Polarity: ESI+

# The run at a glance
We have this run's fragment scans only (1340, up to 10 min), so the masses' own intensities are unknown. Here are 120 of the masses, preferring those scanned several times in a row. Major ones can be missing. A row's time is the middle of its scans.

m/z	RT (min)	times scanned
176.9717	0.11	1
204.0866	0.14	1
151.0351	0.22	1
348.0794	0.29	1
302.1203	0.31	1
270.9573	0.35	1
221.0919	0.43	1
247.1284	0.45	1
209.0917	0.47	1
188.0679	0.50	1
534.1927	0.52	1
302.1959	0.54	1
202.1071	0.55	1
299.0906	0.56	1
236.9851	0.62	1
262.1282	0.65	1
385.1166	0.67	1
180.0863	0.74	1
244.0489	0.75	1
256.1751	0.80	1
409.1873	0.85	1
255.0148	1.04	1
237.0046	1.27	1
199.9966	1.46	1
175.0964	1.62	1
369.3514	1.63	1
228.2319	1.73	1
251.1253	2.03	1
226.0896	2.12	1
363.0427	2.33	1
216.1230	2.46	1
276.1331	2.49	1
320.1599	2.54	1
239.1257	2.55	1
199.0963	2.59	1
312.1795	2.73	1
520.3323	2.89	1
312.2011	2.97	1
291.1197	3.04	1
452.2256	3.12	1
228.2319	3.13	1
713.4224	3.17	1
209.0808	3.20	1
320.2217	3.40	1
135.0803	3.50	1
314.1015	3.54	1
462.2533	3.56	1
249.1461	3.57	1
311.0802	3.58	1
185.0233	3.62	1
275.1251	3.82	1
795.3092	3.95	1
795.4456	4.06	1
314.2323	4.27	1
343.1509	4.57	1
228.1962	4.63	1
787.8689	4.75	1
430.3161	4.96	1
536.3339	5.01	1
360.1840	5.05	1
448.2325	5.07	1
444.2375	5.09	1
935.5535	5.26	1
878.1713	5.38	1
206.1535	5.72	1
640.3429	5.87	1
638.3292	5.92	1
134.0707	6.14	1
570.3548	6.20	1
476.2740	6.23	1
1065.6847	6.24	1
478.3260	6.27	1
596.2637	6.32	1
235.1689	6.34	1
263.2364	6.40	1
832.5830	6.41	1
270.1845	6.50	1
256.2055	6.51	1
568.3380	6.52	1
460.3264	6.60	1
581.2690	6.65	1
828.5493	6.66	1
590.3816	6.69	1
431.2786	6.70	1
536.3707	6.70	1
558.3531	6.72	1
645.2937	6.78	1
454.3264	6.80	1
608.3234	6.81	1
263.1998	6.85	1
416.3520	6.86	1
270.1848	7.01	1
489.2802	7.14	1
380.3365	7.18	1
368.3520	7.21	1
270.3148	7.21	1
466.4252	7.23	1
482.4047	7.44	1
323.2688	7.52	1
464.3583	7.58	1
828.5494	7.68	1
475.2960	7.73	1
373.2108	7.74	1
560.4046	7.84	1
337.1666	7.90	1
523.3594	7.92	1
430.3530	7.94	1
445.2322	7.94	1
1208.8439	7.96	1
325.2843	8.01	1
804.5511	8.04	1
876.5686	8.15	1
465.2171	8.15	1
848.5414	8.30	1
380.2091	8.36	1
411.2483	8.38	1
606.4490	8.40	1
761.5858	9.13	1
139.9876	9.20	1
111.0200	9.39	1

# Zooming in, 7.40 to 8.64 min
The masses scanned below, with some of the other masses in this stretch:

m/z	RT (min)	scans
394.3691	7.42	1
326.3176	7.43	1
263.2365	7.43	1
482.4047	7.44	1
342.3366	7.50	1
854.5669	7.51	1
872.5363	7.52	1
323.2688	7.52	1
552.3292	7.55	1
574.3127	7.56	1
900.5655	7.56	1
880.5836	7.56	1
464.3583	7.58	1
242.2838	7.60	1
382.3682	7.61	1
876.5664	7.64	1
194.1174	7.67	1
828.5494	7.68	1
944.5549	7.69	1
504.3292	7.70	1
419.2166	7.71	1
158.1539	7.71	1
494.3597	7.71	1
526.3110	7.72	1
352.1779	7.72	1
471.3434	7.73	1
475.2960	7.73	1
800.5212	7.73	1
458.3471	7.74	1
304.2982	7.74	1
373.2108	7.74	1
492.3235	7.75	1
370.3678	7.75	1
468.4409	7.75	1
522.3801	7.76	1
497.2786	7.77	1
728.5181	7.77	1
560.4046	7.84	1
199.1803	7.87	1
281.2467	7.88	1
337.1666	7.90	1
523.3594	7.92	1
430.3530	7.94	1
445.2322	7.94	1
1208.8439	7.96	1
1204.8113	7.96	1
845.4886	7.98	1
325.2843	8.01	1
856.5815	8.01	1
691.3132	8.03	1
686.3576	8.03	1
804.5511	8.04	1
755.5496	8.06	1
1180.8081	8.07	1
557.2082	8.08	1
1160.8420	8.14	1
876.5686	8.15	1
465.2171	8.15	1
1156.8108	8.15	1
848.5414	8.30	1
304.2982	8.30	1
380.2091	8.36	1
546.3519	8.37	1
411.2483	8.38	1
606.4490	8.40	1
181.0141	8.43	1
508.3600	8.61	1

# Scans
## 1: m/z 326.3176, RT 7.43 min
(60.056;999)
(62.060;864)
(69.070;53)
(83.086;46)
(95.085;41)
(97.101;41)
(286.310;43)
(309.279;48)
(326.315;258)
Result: Ion formula probably C19H40N3O+. This scan alone may not settle the call.
Peak assignments:
62.060 C2H8NO+
69.070 C5H9+
83.086 C6H11+
95.085 C7H11+
97.101 C7H13+
286.310 C18H40NO+ (loss of CN2)
326.315 C19H40N3O+ (precursor)

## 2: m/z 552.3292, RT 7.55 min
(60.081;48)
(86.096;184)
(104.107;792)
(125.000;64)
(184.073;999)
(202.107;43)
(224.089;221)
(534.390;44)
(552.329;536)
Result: A weak lead: LPC 18:2;O2, C26H50NO9P, [M+H]+.
Peak assignments:
60.081 C3H10N+
86.096 C5H12N+
104.107 C5H14NO+
125.000 C2H6O4P+
184.073 C5H15NO4P+
202.107 C9H16NO4+
552.329 C26H51NO9P+ (precursor)

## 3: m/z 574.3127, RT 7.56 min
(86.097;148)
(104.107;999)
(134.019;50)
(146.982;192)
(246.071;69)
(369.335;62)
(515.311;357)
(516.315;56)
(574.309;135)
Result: Elutes with scan 2, and the two masses fit one molecule, C26H50NO9P, as [M+H]+ there and [M+Na]+ here. A weak lead: LPC 18:2;O2, C26H50NO9P, [M+Na]+. Another ion of the same compound would help confirm this.
Peak assignments:
86.097 C5H12N+
104.107 C5H14NO+
146.982 C2H5NaO4P+
369.335 C23H45O3+
515.311 C25H49NaO7P+ (loss of CHNO2)
574.309 C26H50NNaO9P+ (precursor)

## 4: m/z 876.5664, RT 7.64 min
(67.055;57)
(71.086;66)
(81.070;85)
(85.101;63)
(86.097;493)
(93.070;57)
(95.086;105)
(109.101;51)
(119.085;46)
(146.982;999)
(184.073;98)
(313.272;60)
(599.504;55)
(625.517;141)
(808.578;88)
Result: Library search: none. No formula scored well. Fragments with one fitting formula: 109.101 C8H13+, 95.086 C7H11+, 93.070 C7H9+, 86.097 C5H12N+, 85.101 C6H13+, 81.070 C6H9+, 71.086 C5H11+, 67.055 C5H7+.

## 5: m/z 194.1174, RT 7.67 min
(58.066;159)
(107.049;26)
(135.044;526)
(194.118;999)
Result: [M]+ of C11H16NO2; best candidate, uncertain: (4-carboxyphenyl)methyl-trimethylazanium, C[N+](C)(C)Cc1ccc(C(=O)O)cc1.
Candidates for C11H16NO2 [M]+, with the chance of each:
(4-carboxyphenyl)methyl-trimethylazanium, C[N+](C)(C)Cc1ccc(C(=O)O)cc1 (0.58)
(3-carboxyphenyl)methyl-trimethylazanium, C[N+](C)(C)Cc1cccc(C(=O)O)c1 (0.06)
none of these (0.36)
Peak assignments:
58.066 C3H8N+ (loss of C8H8O2)
107.049 C7H7O+ (loss of C4H9NO)
135.044 C8H7O2+ (loss of C3H9N)
194.118 C11H16NO2+ (precursor)

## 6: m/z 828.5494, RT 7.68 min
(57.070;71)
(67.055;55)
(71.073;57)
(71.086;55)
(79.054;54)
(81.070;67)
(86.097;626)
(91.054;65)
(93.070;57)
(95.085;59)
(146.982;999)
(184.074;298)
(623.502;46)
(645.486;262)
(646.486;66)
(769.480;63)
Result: C46H80NNaO8P+; most likely C46H80NO8P as [M+Na]+. No structure assigned. Class: Glycerophospholipids.
Peak assignments:
57.070 C4H9+
67.055 C5H7+
71.086 C5H11+
79.054 C6H7+
81.070 C6H9+
86.097 C5H12N+
91.054 C7H7+
93.070 C7H9+
95.085 C7H11+
146.982 C2H5NaO4P+
769.480 C43H71NaO8P+ (loss of C3H9N)

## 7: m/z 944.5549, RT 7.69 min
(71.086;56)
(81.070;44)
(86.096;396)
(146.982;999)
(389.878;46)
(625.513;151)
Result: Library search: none. No formula scored well. Fragments with one fitting formula: 86.096 C5H12N+, 71.086 C5H11+.

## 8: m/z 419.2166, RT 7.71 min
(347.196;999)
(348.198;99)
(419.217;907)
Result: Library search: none. Candidate ion formulas, none certain: C22H31N2O6+ 0.22.

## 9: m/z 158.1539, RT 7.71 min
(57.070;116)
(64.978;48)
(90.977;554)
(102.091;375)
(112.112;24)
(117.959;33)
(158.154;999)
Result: C9H20NO+; most likely C9H19NO as [M+H]+. No structure assigned.

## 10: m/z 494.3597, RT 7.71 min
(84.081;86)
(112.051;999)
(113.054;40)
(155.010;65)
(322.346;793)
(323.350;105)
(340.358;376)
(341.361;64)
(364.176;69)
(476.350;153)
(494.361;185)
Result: Ion formula C25H53NO6P+; adduct and structure open.
Peak assignments:
84.081 C5H10N+
155.010 C3H8O5P+
322.346 C22H44N+ (loss of C3H9O6P)
340.358 C22H46NO+ (loss of C3H7O5P)
476.350 C25H51NO5P+ (loss of H2O)
494.361 C25H53NO6P+ (precursor)

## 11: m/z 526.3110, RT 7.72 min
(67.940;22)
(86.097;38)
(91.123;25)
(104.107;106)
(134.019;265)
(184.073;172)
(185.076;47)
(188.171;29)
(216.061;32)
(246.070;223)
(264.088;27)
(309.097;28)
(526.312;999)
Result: Ion formula probably C24H49NO9P+. This scan alone may not settle the call.

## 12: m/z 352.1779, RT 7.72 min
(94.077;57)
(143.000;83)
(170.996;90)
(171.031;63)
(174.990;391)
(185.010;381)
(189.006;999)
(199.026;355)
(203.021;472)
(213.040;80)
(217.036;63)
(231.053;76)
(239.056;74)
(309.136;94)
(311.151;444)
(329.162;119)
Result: Likely metal adduct ion. This scan alone may not settle the call.

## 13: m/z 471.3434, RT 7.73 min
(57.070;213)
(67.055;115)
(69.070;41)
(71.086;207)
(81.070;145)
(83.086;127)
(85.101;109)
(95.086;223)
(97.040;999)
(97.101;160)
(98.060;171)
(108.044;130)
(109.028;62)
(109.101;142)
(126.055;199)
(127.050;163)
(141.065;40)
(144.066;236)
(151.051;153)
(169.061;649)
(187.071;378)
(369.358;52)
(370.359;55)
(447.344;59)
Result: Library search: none. No formula scored well. Fragments with one fitting formula: 169.061 C7H9N2O3+, 144.066 C6H10NO3+, 127.050 C5H7N2O2+, 126.055 C6H8NO2+, 109.101 C8H13+, 109.028 C6H5O2+, 108.044 C6H6NO+, 98.060 C5H8NO+, 97.101 C7H13+, 97.040 C4H5N2O+, 95.086 C7H11+, 85.101 C6H13+, 83.086 C6H11+, 81.070 C6H9+, 71.086 C5H11+, 67.055 C5H7+, 57.070 C4H9+.

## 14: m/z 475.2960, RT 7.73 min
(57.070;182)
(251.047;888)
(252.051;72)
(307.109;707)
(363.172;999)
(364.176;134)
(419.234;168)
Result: C28H44O4P+; most likely C28H43O4P as [M+H]+. No structure assigned. Class: Organic phosphoric acids and derivatives.
Peak assignments:
57.070 C4H9+
251.047 C12H12O4P+
307.109 C16H20O4P+ (loss of C12H24)
363.172 C20H28O4P+ (loss of C8H16)
419.234 C24H36O4P+ (loss of C4H8)

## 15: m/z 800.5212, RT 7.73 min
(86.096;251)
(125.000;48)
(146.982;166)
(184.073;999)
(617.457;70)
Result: Ion formula probably C44H76NNaO8P+.
Peak assignments:
86.096 C5H12N+
146.982 C2H5NaO4P+
617.457 C41H61O4+

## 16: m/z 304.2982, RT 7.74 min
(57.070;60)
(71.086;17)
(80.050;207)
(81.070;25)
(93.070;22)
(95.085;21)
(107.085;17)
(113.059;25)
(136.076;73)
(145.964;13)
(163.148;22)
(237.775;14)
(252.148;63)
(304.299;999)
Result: Likely Cetylpyridinium, CCCCCCCCCCCCCCCC[n+]1ccccc1 or a close isomer (C21H38N, [M]+). Class: Pyridines and derivatives.
Peak assignments:
57.070 C4H9+
71.086 C5H11+
80.050 C5H6N+
81.070 C6H9+
93.070 C7H9+
95.085 C7H11+
107.085 C8H11+ (loss of C13H27N)
163.148 C12H19+ (loss of C9H19N)
304.299 C21H38N+ (precursor)

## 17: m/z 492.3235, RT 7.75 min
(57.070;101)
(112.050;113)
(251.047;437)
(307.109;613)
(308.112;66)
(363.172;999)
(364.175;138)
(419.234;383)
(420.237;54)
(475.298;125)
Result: Comes out with scan 14, and the two masses fit one molecule, C28H43O4P, as [M+H]+ there and [M+NH4]+ here. [M+NH4]+ of C28H43O4P; best candidate, uncertain: bis(2,4-ditert-butylphenyl) hydrogen phosphate, CC(C)(C)c1ccc(OP(=O)(O)Oc2ccc(C(C)(C)C)cc2C(C)(C)C)c(C(C)(C)C)c1. Class: Organic phosphoric acids and derivatives.
Candidates for C28H43O4P [M+NH4]+, with the chance of each:
bis(2,4-ditert-butylphenyl) hydrogen phosphate, CC(C)(C)c1ccc(OP(=O)(O)Oc2ccc(C(C)(C)C)cc2C(C)(C)C)c(C(C)(C)C)c1 (0.64)
bis(2,6-ditert-butylphenyl) hydrogen phosphate, CC(C)(C)c1cccc(C(C)(C)C)c1OP(=O)(O)Oc1c(C(C)(C)C)cccc1C(C)(C)C (0.04)
bis(3,5-ditert-butylphenyl) hydrogen phosphate, CC(C)(C)c1cc(OP(=O)(O)Oc2cc(C(C)(C)C)cc(C(C)(C)C)c2)cc(C(C)(C)C)c1 (0.03)
none of these (0.29)
Peak assignments:
57.070 C4H9+
251.047 C12H12O4P+
307.109 C16H20O4P+ (loss of C12H27N)
363.172 C20H28O4P+ (loss of C8H19N)
419.234 C24H36O4P+ (loss of C4H11N)
475.298 C28H44O4P+ (loss of NH3)

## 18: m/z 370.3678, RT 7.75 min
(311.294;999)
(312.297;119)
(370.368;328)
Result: Likely Choline stearate, CCCCCCCCCCCCCCCCCC(=O)OCC[N+](C)(C)C or a close isomer (C23H48NO2, [M]+).
Peak assignments:
311.294 C20H39O2+ (loss of C3H9N)
370.368 C23H48NO2+ (precursor)

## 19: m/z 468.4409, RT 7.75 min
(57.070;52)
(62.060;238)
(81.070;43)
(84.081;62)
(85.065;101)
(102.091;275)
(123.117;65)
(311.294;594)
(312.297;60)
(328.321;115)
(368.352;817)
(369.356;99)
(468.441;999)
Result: Likely CCCCCCCCCCCCCCCCCC(=O)OCCN1C(C)(C)CC(O)CC1(C)C or a close isomer (C29H57NO3, [M+H]+). Class: Fatty Acyls.
Peak assignments:
57.070 C4H9+
62.060 C2H8NO+
81.070 C6H9+
84.081 C5H10N+
85.065 C5H9O+
102.091 C5H12NO+
123.117 C9H15+
311.294 C20H39O2+ (loss of C9H19NO)
328.321 C20H42NO2+ (loss of C9H16O)
368.352 C23H46NO2+ (loss of C6H12O)
468.441 C29H58NO3+ (precursor)

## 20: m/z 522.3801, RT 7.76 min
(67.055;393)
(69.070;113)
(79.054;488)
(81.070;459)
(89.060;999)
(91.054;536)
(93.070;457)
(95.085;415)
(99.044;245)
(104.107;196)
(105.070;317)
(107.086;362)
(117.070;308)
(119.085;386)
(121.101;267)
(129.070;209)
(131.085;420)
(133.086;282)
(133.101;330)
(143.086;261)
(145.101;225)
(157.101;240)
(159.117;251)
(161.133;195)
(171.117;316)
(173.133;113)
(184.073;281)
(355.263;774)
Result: C30H52NO6+; most likely C30H48O6 as [M+NH4]+. No structure assigned.
Peak assignments:
67.055 C5H7+
69.070 C5H9+
79.054 C6H7+
81.070 C6H9+
91.054 C7H7+
93.070 C7H9+
95.085 C7H11+
99.044 C5H7O2+
105.070 C8H9+
107.086 C8H11+
117.070 C9H9+
119.085 C9H11+
121.101 C9H13+
129.070 C10H9+
131.085 C10H11+
133.101 C10H13+
143.086 C11H11+
145.101 C11H13+
157.101 C12H13+
159.117 C12H15+
161.133 C12H17+
171.117 C13H15+
173.133 C13H17+

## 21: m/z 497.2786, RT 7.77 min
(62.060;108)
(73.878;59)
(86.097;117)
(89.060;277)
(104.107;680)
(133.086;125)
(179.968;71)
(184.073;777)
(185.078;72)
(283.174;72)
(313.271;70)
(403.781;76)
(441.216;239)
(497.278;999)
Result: Comes out with scan 17, and together they fit one molecule, C28H43O4P, as [M+NH4]+ there and [M+Na]+ here. Going by this scan only: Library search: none. No formula scored well. Precursor loses C4H8 to 441.216. Fragments with one fitting formula: 133.086 C6H13O3+, 104.107 C5H14NO+, 89.060 C4H9O2+, 86.097 C5H12N+, 62.060 C2H8NO+.

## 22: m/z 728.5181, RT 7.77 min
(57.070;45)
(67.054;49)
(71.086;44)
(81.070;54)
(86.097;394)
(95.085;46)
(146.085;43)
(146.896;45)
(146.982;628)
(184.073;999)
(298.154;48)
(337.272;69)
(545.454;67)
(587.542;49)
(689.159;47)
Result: Ion formula probably C38H76NNaO8P+.
Peak assignments:
57.070 C4H9+
67.054 C5H7+
71.086 C5H11+
81.070 C6H9+
86.097 C5H12N+
95.085 C7H11+
146.982 C2H5NaO4P+
298.154 C13H26NNaO3P+

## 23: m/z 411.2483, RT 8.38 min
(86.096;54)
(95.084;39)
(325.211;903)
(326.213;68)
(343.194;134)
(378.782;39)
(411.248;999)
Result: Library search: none. Candidate ion formulas, none certain: C21H35N2O6+ 0.10. Fragments with one fitting formula: 86.096 C5H12N+.

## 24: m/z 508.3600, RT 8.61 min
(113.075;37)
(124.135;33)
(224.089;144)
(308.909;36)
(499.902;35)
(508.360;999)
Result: Ion formula probably C27H51NNaO6+.
Peak assignments:
224.089 C9H15NNaO4+
508.360 C27H51NNaO6+ (precursor)

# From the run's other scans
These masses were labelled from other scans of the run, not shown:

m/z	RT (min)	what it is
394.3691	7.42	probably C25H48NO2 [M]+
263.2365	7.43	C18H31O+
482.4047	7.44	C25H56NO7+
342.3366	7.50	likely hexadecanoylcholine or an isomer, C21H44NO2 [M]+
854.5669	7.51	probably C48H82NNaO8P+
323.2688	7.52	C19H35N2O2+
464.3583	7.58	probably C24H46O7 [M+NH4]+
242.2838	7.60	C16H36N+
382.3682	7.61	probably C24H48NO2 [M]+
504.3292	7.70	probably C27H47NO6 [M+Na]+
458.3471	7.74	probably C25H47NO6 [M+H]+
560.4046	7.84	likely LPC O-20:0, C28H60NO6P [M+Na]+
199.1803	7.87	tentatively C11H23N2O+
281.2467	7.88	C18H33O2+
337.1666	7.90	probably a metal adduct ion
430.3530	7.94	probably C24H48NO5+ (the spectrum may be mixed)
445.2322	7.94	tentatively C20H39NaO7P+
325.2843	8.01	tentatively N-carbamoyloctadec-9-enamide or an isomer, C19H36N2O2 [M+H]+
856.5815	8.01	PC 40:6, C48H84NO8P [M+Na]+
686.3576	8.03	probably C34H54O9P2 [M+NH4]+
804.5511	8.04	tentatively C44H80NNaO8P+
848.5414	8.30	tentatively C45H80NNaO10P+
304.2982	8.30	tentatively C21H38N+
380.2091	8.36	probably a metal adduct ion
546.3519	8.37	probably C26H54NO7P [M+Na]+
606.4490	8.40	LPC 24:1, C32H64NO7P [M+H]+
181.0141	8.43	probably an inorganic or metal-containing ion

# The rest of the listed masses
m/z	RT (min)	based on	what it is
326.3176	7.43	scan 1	tentatively C19H40N3O+
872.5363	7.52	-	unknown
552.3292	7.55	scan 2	tentatively LPC 18:2;O2, C26H50NO9P [M+H]+
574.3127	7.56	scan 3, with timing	probably [M+Na]+ of the molecule that gives 552.3292 (tentatively LPC 18:2;O2)
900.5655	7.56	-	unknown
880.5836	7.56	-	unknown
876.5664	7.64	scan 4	unknown
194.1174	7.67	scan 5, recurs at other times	tentatively (4-carboxyphenyl)methyl-trimethylazanium, C11H16NO2 [M]+, usually a lab contaminant (perhaps background, or a peak's tail)
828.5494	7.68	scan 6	probably C46H80NO8P [M+Na]+
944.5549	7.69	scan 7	unknown
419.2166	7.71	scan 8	unknown
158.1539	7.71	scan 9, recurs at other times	probably C9H19NO [M+H]+ (perhaps background, or a peak's tail)
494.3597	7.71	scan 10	C25H53NO6P+
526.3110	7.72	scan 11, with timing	tentatively C24H49NO9P+, though it may just be [M+2Na-H]+ of the molecule that gives 504.3292 (C27H47NO6)
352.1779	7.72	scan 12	probably a metal adduct ion
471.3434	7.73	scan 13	unknown
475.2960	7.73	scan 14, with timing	probably [M+H]+ of the molecule that gives 492.3235 (C28H43O4P), usually a lab contaminant
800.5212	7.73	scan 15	tentatively C44H76NNaO8P+
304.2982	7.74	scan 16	likely Cetylpyridinium or an isomer, C21H38N [M]+, usually a lab contaminant
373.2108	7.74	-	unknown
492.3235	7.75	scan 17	tentatively bis(2,4-ditert-butylphenyl) hydrogen phosphate, C28H43O4P [M+NH4]+, usually a lab contaminant
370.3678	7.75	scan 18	likely Choline stearate or an isomer, C23H48NO2 [M]+
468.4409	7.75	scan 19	likely CCCCCCCCCCCCCCCCCC(=O)OCCN1C(C)(C)CC(O)CC1(C)C or an isomer, C29H57NO3 [M+H]+, usually a lab contaminant
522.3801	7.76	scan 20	probably C30H48O6 [M+NH4]+
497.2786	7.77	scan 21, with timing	probably [M+Na]+ of the molecule that gives 492.3235 (C28H43O4P), usually a lab contaminant
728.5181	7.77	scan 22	tentatively C38H76NNaO8P+
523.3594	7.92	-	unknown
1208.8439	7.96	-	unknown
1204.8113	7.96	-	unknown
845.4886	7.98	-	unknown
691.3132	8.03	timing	probably [M+Na]+ of the molecule that gives 686.3576 (C34H54O9P2)
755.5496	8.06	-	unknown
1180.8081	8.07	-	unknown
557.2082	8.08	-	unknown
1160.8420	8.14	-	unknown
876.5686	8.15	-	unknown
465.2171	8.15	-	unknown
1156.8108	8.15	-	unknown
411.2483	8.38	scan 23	unknown
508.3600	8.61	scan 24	tentatively C27H51NNaO6+

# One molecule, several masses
- At 7.55 min, 2 masses probably come from one molecule, tentatively LPC 18:2;O2 (C26H50NO9P): 552.3292 [M+H]+ and 574.3127 [M+Na]+.
- At 7.75 min, 3 masses probably come from one molecule, tentatively bis(2,4-ditert-butylphenyl) hydrogen phosphate (C28H43O4P), usually a lab contaminant: 492.3235 [M+NH4]+, 475.2960 [M+H]+ and 497.2786 [M+Na]+.
- At 8.03 min, 2 masses probably come from one molecule, C34H54O9P2: 686.3576 [M+NH4]+ and 691.3132 [M+Na]+.